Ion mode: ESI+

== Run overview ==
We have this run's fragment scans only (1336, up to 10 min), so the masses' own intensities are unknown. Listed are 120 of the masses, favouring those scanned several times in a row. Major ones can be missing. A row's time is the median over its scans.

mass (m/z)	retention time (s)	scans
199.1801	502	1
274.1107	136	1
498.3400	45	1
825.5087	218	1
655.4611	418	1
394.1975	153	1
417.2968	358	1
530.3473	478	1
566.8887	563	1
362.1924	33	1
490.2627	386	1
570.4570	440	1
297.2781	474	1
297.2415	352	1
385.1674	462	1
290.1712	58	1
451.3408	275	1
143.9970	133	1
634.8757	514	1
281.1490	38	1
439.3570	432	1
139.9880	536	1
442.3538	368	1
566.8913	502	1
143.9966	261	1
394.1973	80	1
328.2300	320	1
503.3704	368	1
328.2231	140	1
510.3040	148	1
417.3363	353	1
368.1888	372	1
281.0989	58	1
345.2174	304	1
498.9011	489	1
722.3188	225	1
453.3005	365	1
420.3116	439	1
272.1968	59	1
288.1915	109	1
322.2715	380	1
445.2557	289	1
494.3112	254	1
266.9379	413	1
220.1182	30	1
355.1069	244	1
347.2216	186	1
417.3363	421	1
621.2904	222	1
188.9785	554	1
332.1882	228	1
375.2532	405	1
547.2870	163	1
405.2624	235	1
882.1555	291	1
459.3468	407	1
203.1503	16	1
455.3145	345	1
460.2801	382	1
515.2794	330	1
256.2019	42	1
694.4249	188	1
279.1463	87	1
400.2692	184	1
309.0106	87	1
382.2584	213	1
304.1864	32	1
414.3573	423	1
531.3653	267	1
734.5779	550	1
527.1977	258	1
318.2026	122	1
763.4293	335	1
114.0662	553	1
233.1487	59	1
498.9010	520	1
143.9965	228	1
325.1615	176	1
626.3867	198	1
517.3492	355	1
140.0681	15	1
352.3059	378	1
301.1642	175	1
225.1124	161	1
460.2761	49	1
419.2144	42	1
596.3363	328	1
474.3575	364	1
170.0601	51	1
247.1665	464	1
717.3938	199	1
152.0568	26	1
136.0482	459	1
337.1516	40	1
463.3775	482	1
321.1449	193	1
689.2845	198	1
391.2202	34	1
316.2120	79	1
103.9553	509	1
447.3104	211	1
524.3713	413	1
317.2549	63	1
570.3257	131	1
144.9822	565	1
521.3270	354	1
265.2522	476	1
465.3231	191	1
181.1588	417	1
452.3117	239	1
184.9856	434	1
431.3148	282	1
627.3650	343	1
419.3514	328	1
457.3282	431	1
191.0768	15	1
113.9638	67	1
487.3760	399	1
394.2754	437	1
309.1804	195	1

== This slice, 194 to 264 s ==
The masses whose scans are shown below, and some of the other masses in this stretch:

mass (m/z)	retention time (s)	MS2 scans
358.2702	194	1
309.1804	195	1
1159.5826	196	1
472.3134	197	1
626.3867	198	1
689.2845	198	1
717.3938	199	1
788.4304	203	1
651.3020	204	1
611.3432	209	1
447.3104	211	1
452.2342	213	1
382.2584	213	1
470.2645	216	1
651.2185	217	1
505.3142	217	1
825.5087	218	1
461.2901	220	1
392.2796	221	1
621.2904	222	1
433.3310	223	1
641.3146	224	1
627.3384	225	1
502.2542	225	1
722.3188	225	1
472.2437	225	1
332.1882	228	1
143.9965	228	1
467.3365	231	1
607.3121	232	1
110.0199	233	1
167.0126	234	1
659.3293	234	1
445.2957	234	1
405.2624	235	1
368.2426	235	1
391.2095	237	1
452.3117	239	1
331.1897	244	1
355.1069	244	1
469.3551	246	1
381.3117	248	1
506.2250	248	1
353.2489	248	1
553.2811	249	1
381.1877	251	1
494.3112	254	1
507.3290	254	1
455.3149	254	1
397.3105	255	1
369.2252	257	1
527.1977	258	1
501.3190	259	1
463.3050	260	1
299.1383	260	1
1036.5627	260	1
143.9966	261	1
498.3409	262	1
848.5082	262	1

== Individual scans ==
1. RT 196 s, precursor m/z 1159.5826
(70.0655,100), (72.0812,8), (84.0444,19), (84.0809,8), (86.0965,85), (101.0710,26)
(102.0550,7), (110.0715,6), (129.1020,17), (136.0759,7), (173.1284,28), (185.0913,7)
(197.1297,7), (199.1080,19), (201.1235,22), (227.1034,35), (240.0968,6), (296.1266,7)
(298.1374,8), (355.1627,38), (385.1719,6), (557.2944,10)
Fragments with one fitting formula: 136.0759 C8H10NO+, 102.0550 C4H8NO2+, 101.0710 C4H9N2O+, 86.0965 C5H12N+, 84.0809 C5H10N+, 84.0444 C4H6NO+, 72.0812 C4H10N+, 70.0655 C4H8N+. Often a marker: 86.0965 (leucine or isoleucine immonium), 84.0444 (glutamate or glutamine fragment), 70.0655 (proline immonium); isomers are possible. No formula scored well. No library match.

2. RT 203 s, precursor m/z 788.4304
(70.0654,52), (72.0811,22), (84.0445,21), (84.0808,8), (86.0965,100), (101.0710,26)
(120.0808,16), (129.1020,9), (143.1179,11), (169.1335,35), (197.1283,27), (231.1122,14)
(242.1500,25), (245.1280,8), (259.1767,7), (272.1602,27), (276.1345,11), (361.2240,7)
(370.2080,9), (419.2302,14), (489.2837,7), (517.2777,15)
C37H58N9O10+; most likely C37H57N9O10 as [M+H]+. No structure assigned. Likely class: Polypeptides.
Assigned peaks: m/z 70.0654 C4H8N+; m/z 72.0811 C4H10N+; m/z 84.0445 C4H6NO+; m/z 84.0808 C5H10N+; m/z 86.0965 C5H12N+; m/z 101.0710 C4H9N2O+; m/z 120.0808 C8H10N+; m/z 129.1020 C6H13N2O+; m/z 143.1179 C7H15N2O+; m/z 169.1335 C9H17N2O+; m/z 197.1283 C10H17N2O2+; m/z 231.1122 C13H15N2O2+; m/z 242.1500 C11H20N3O3+; m/z 245.1280 C14H17N2O2+; m/z 259.1767 C11H23N4O3+; m/z 272.1602 C12H22N3O4+; m/z 276.1345 C14H18N3O3+

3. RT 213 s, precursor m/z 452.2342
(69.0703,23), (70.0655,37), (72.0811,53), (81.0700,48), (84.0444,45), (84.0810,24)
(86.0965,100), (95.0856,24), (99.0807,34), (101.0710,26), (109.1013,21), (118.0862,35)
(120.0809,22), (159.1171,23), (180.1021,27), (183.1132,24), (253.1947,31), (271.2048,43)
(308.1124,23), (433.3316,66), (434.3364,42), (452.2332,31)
Fragments with one fitting formula: 159.1171 C12H15+, 120.0809 C8H10N+, 118.0862 C5H12NO2+, 109.1013 C8H13+, 101.0710 C4H9N2O+, 99.0807 C6H11O+, 95.0856 C7H11+, 86.0965 C5H12N+, 84.0810 C5H10N+, 84.0444 C4H6NO+, 81.0700 C6H9+, 72.0811 C4H10N+, 70.0655 C4H8N+, 69.0703 C5H9+. Often a marker: 120.0809 (phenylalanine immonium), 86.0965 (leucine or isoleucine immonium), 84.0810 (lysine or pipecolate immonium); isomers are possible. No formula scored well. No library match.

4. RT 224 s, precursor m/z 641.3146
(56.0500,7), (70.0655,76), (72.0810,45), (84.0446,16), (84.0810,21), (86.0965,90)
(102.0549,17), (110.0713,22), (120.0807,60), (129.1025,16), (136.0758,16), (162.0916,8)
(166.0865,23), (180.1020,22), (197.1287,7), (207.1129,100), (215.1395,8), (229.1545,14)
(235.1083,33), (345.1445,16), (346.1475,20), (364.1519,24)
Fragments with one fitting formula: 136.0758 C8H10NO+, 129.1025 C6H13N2O+, 120.0807 C8H10N+, 110.0713 C5H8N3+, 102.0549 C4H8NO2+, 86.0965 C5H12N+, 84.0810 C5H10N+, 84.0446 C4H6NO+, 72.0810 C4H10N+, 70.0655 C4H8N+, 56.0500 C3H6N+. Often a marker: 136.0758 (tyrosine immonium), 120.0807 (phenylalanine immonium), 110.0713 (histidine immonium); isomers are possible. No formula scored well. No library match.

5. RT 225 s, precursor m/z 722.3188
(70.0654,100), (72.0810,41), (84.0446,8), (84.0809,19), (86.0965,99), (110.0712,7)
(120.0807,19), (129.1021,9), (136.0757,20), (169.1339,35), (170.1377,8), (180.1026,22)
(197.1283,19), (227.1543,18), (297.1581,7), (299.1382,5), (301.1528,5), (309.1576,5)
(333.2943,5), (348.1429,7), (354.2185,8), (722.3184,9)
Fragments with one fitting formula: 169.1339 C9H17N2O+, 120.0807 C8H10N+, 110.0712 C5H8N3+, 86.0965 C5H12N+, 84.0809 C5H10N+, 84.0446 C4H6NO+, 72.0810 C4H10N+, 70.0654 C4H8N+. Often a marker: 120.0807 (phenylalanine immonium), 86.0965 (leucine or isoleucine immonium), 84.0809 (lysine or pipecolate immonium); isomers are possible. Formula candidates: C27H52N3O19+, score 0.09. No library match.

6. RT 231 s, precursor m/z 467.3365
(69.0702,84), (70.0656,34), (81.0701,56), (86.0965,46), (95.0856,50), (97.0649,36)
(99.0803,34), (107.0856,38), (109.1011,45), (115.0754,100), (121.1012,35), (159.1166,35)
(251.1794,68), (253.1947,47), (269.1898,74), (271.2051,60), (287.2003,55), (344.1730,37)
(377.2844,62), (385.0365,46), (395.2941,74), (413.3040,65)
Neutral losses: 3 H2O to 413.3040. Fragments with one fitting formula: 159.1166 C12H15+, 121.1012 C9H13+, 109.1011 C8H13+, 107.0856 C8H11+, 97.0649 C6H9O+, 95.0856 C7H11+, 86.0965 C5H12N+, 81.0701 C6H9+, 70.0656 C4H8N+, 69.0702 C5H9+. Often a marker: 86.0965 (leucine or isoleucine immonium), 70.0656 (proline immonium); isomers are possible. No formula scored well. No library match.

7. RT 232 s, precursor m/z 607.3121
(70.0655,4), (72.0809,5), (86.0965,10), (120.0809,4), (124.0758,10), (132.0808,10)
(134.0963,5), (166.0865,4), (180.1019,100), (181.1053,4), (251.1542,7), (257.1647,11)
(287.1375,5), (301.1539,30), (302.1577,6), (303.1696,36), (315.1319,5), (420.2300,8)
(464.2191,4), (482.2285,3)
C33H43N4O7+; most likely C33H42N4O7 as [M+H]+. No structure assigned. Likely class: Tetrapyrroles and derivatives.
Assigned peaks: m/z 70.0655 C4H8N+; m/z 72.0809 C4H10N+; m/z 86.0965 C5H12N+; m/z 124.0758 C7H10NO+; m/z 132.0808 C9H10N+; m/z 134.0963 C9H12N+; m/z 180.1019 C10H14NO2+; m/z 251.1542 C17H19N2+; m/z 257.1647 C16H21N2O+; m/z 301.1539 C17H21N2O3+; m/z 303.1696 C17H23N2O3+; m/z 464.2191 C26H30N3O5+

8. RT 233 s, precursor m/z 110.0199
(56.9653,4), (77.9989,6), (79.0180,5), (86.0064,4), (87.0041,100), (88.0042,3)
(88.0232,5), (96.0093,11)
Reads as inorganic or metal-containing ion.

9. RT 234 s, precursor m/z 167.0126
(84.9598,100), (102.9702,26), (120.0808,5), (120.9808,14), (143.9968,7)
Reads as inorganic or metal-containing ion.

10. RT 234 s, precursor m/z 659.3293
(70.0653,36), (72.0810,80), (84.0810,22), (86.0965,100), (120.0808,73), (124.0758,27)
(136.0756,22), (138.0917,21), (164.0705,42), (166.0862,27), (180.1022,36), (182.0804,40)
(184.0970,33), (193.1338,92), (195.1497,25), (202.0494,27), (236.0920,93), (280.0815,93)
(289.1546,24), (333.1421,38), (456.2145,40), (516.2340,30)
Best ion formula, uncertain: C33H47N4O10+.
Assigned peaks: m/z 70.0653 C4H8N+; m/z 72.0810 C4H10N+; m/z 84.0810 C5H10N+; m/z 86.0965 C5H12N+; m/z 120.0808 C8H10N+; m/z 124.0758 C7H10NO+; m/z 136.0756 C8H10NO+; m/z 138.0917 C8H12NO+; m/z 164.0705 C9H10NO2+; m/z 166.0862 C9H12NO2+; m/z 180.1022 C10H14NO2+; m/z 184.0970 C9H14NO3+; m/z 193.1338 C11H17N2O+; m/z 195.1497 C11H19N2O+; m/z 202.0494 C11H8NO3+; m/z 236.0920 C12H14NO4+; m/z 280.0815 C13H14NO6+; m/z 289.1546 C16H21N2O3+; m/z 456.2145 C24H30N3O6+; m/z 516.2340 C26H34N3O8+

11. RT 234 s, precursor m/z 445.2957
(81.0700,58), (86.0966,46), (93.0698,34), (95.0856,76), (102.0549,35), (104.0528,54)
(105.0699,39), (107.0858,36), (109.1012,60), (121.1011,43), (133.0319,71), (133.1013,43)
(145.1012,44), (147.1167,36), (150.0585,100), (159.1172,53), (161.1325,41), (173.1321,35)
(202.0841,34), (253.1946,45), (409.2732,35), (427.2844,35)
Neutral losses: H2O to 427.2844, 2 H2O to 409.2732. Fragments with one fitting formula: 173.1321 C13H17+, 161.1325 C12H17+, 159.1172 C12H15+, 147.1167 C11H15+, 145.1012 C11H13+, 133.1013 C10H13+, 121.1011 C9H13+, 109.1012 C8H13+, 107.0858 C8H11+, 105.0699 C8H9+, 102.0549 C4H8NO2+, 95.0856 C7H11+, 93.0698 C7H9+, 86.0966 C5H12N+, 81.0700 C6H9+. Often a marker: 86.0966 (leucine or isoleucine immonium); isomers are possible. No formula scored well. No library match.

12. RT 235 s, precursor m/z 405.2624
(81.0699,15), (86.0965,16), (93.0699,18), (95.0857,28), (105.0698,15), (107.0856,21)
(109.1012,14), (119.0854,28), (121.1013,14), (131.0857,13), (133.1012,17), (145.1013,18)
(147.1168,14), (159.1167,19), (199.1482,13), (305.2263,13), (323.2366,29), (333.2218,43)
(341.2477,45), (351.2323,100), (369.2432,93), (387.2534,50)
Neutral losses: H2O to 387.2534, 3 H2O to 351.2323, CH2O2 + H2O to 341.2477. Fragments with one fitting formula: 159.1167 C12H15+, 147.1168 C11H15+, 145.1013 C11H13+, 133.1012 C10H13+, 131.0857 C10H11+, 121.1013 C9H13+, 119.0854 C9H11+, 109.1012 C8H13+, 107.0856 C8H11+, 105.0698 C8H9+, 95.0857 C7H11+, 93.0699 C7H9+, 86.0965 C5H12N+, 81.0699 C6H9+. Often a marker: 86.0965 (leucine or isoleucine immonium); isomers are possible. No formula scored well. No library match.

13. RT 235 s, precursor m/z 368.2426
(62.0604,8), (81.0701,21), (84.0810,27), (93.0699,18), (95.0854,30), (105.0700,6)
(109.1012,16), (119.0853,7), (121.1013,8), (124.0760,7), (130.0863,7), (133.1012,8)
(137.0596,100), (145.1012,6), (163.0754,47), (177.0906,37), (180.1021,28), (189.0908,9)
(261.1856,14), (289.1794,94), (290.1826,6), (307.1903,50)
Best ion formula, uncertain: C20H34NO5+. Another ion of the same compound would help confirm this.
Assigned peaks: m/z 62.0604 C2H8NO+; m/z 81.0701 C6H9+; m/z 84.0810 C5H10N+; m/z 93.0699 C7H9+; m/z 95.0854 C7H11+; m/z 105.0700 C8H9+; m/z 109.1012 C8H13+; m/z 119.0853 C9H11+; m/z 121.1013 C9H13+; m/z 124.0760 C7H10NO+; m/z 130.0863 C6H12NO2+; m/z 133.1012 C10H13+; m/z 137.0596 C8H9O2+; m/z 145.1012 C11H13+; m/z 163.0754 C10H11O2+; m/z 177.0906 C11H13O2+; m/z 180.1021 C10H14NO2+; m/z 189.0908 C12H13O2+; m/z 261.1856 C17H25O2+; m/z 289.1794 C18H25O3+; m/z 307.1903 C18H27O4+ loss of C2H7NO

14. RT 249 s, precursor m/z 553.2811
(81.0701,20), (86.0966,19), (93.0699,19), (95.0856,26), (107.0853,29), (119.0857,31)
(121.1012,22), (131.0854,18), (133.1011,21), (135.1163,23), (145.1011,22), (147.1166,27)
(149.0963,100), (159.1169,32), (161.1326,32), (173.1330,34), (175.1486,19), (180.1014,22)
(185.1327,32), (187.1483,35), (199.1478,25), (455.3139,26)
Fragments with one fitting formula: 173.1330 C13H17+, 161.1326 C12H17+, 159.1169 C12H15+, 149.0963 C10H13O+, 147.1166 C11H15+, 145.1011 C11H13+, 135.1163 C10H15+, 133.1011 C10H13+, 131.0854 C10H11+, 121.1012 C9H13+, 119.0857 C9H11+, 107.0853 C8H11+, 95.0856 C7H11+, 93.0699 C7H9+, 86.0966 C5H12N+, 81.0701 C6H9+. Often a marker: 86.0966 (leucine or isoleucine immonium); isomers are possible. No formula scored well. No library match.

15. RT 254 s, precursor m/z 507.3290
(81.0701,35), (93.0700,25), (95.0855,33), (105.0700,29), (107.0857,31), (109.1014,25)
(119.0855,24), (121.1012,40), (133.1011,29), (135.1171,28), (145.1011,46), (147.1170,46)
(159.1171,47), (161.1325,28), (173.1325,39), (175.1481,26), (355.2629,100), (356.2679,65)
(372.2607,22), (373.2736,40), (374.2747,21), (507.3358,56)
Fragments with one fitting formula: 173.1325 C13H17+, 161.1325 C12H17+, 159.1171 C12H15+, 147.1170 C11H15+, 145.1011 C11H13+, 135.1171 C10H15+, 133.1011 C10H13+, 121.1012 C9H13+, 119.0855 C9H11+, 109.1014 C8H13+, 107.0857 C8H11+, 105.0700 C8H9+, 95.0855 C7H11+, 93.0700 C7H9+, 81.0701 C6H9+. No formula scored well. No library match.

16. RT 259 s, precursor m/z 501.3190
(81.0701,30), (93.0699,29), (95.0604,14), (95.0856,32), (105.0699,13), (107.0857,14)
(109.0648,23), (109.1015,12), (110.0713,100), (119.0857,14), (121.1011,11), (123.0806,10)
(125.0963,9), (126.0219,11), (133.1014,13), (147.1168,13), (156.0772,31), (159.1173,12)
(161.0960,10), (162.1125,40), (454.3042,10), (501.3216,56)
Best ion formula, uncertain: C28H46NaO6+. Another ion of the same compound would help confirm this.
Assigned peaks: m/z 81.0701 C6H9+; m/z 93.0699 C7H9+; m/z 95.0856 C7H11+; m/z 105.0699 C8H9+; m/z 107.0857 C8H11+; m/z 109.0648 C7H9O+; m/z 109.1015 C8H13+; m/z 119.0857 C9H11+; m/z 121.1011 C9H13+; m/z 123.0806 C8H11O+; m/z 125.0963 C8H13O+; m/z 133.1014 C10H13+; m/z 147.1168 C11H15+; m/z 159.1173 C12H15+; m/z 161.0960 C11H13O+; m/z 501.3216 C28H46NaO6+ precursor

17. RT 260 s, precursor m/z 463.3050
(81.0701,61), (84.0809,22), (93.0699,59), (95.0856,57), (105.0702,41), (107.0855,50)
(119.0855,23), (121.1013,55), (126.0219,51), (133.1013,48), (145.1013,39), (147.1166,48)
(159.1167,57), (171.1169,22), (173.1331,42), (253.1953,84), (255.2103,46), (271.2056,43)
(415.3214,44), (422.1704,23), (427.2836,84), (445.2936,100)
Neutral losses: H2O to 445.2936, 2 H2O to 427.2836. Fragments with one fitting formula: 173.1331 C13H17+, 171.1169 C13H15+, 159.1167 C12H15+, 147.1166 C11H15+, 145.1013 C11H13+, 133.1013 C10H13+, 121.1013 C9H13+, 119.0855 C9H11+, 107.0855 C8H11+, 105.0702 C8H9+, 95.0856 C7H11+, 93.0699 C7H9+, 84.0809 C5H10N+, 81.0701 C6H9+. Often a marker: 84.0809 (lysine or pipecolate immonium); isomers are possible. No formula scored well. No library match.

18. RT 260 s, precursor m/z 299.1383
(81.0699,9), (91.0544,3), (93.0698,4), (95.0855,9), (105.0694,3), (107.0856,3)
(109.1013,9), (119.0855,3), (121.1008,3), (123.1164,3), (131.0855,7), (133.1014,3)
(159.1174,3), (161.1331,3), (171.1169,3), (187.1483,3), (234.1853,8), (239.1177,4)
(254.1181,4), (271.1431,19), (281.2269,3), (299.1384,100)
Best ion formula, uncertain: C17H19N2O3+. Another ion of the same compound would help confirm this.
Assigned peaks: m/z 81.0699 C6H9+; m/z 91.0544 C7H7+; m/z 93.0698 C7H9+; m/z 95.0855 C7H11+; m/z 105.0694 C8H9+; m/z 107.0856 C8H11+; m/z 109.1013 C8H13+; m/z 119.0855 C9H11+; m/z 121.1008 C9H13+; m/z 123.1164 C9H15+; m/z 131.0855 C10H11+; m/z 133.1014 C10H13+; m/z 159.1174 C12H15+; m/z 171.1169 C13H15+; m/z 187.1483 C14H19+; m/z 239.1177 C15H15N2O+ loss of C2H4O2; m/z 254.1181 C16H16NO2+ loss of CH3NO; m/z 271.1431 C16H19N2O2+ loss of CO; m/z 299.1384 C17H19N2O3+ precursor

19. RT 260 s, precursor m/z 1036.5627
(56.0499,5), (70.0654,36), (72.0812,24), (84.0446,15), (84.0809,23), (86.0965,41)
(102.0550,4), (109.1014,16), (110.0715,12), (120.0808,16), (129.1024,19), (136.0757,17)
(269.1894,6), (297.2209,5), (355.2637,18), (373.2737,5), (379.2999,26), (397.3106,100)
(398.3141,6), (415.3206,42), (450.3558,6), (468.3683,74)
Fragments with one fitting formula: 129.1024 C6H13N2O+, 120.0808 C8H10N+, 109.1014 C8H13+, 86.0965 C5H12N+, 84.0809 C5H10N+, 84.0446 C4H6NO+, 72.0812 C4H10N+, 70.0654 C4H8N+. Often a marker: 120.0808 (phenylalanine immonium), 86.0965 (leucine or isoleucine immonium), 84.0809 (lysine or pipecolate immonium); isomers are possible. No formula scored well. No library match.

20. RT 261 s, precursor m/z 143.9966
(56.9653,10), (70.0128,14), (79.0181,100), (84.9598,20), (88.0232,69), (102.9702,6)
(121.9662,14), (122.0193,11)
Reads as inorganic or metal-containing ion. A better scan would help confirm this.

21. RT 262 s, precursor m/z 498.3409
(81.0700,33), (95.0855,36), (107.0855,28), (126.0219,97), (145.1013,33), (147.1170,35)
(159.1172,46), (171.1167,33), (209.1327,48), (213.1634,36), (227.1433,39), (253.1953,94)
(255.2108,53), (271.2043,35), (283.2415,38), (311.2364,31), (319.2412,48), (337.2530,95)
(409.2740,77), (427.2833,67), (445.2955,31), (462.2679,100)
C27H48NO7+; most likely C27H44O7 as [M+NH4]+. No structure assigned. Likely class: Steroids and steroid derivatives.
Assigned peaks: m/z 81.0700 C6H9+; m/z 95.0855 C7H11+; m/z 107.0855 C8H11+; m/z 145.1013 C11H13+; m/z 147.1170 C11H15+; m/z 159.1172 C12H15+; m/z 171.1167 C13H15+; m/z 209.1327 C16H17+; m/z 213.1634 C16H21+; m/z 227.1433 C16H19O+; m/z 253.1953 C19H25+; m/z 255.2108 C19H27+; m/z 319.2412 C24H31+; m/z 337.2530 C24H33O+; m/z 409.2740 C27H37O3+; m/z 427.2833 C27H39O4+; m/z 445.2955 C27H41O5+ loss of 2 H2O + NH3

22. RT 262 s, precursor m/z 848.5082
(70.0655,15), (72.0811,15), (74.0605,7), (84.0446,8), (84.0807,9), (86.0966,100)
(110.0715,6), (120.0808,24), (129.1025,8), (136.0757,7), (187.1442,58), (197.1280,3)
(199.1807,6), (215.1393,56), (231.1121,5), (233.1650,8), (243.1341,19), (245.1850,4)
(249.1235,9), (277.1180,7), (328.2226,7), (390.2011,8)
Fragments with one fitting formula: 129.1025 C6H13N2O+, 120.0808 C8H10N+, 86.0966 C5H12N+, 84.0807 C5H10N+, 84.0446 C4H6NO+, 74.0605 C3H8NO+, 72.0811 C4H10N+, 70.0655 C4H8N+. Often a marker: 120.0808 (phenylalanine immonium), 86.0966 (leucine or isoleucine immonium); isomers are possible. No formula scored well. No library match.

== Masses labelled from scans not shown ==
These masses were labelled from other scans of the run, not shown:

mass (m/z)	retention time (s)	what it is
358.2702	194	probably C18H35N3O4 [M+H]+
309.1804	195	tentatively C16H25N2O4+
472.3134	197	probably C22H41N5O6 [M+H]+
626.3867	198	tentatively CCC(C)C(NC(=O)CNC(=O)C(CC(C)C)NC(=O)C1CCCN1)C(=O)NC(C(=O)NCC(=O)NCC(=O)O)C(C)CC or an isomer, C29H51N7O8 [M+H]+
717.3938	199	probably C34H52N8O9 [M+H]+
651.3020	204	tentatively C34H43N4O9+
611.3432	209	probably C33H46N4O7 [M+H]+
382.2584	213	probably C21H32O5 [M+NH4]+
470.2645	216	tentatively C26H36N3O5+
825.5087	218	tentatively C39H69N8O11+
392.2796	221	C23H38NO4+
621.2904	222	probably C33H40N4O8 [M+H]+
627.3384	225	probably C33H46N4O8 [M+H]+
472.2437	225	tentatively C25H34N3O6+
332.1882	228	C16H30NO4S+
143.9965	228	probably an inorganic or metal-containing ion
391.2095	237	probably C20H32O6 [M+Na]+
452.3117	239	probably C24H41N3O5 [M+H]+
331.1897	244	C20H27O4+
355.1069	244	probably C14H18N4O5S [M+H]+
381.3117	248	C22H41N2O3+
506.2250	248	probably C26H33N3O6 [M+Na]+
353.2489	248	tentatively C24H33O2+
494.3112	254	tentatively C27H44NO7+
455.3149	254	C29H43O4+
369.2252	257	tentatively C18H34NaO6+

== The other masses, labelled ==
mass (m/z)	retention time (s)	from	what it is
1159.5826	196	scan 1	unknown
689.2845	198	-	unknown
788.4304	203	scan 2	probably C37H57N9O10 [M+H]+
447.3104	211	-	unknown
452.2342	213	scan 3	unknown
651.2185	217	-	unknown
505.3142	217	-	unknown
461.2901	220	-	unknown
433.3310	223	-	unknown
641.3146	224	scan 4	unknown
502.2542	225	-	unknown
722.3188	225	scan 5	unknown
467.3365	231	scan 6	unknown
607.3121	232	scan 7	probably C33H42N4O7 [M+H]+
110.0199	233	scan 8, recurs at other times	probably an inorganic or metal-containing ion (perhaps background, or a peak's tail)
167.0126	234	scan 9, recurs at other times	probably an inorganic or metal-containing ion (perhaps background, or a peak's tail)
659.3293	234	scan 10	tentatively C33H47N4O10+
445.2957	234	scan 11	unknown
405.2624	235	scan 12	unknown
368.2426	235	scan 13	tentatively C20H34NO5+
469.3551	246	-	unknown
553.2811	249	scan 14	unknown
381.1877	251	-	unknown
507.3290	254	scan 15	unknown
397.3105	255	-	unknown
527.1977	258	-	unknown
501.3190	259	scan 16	tentatively C28H46NaO6+
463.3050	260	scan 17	unknown
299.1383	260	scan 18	tentatively C17H19N2O3+
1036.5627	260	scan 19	unknown
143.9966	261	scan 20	probably an inorganic or metal-containing ion
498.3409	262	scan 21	probably C27H44O7 [M+NH4]+
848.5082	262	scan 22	unknown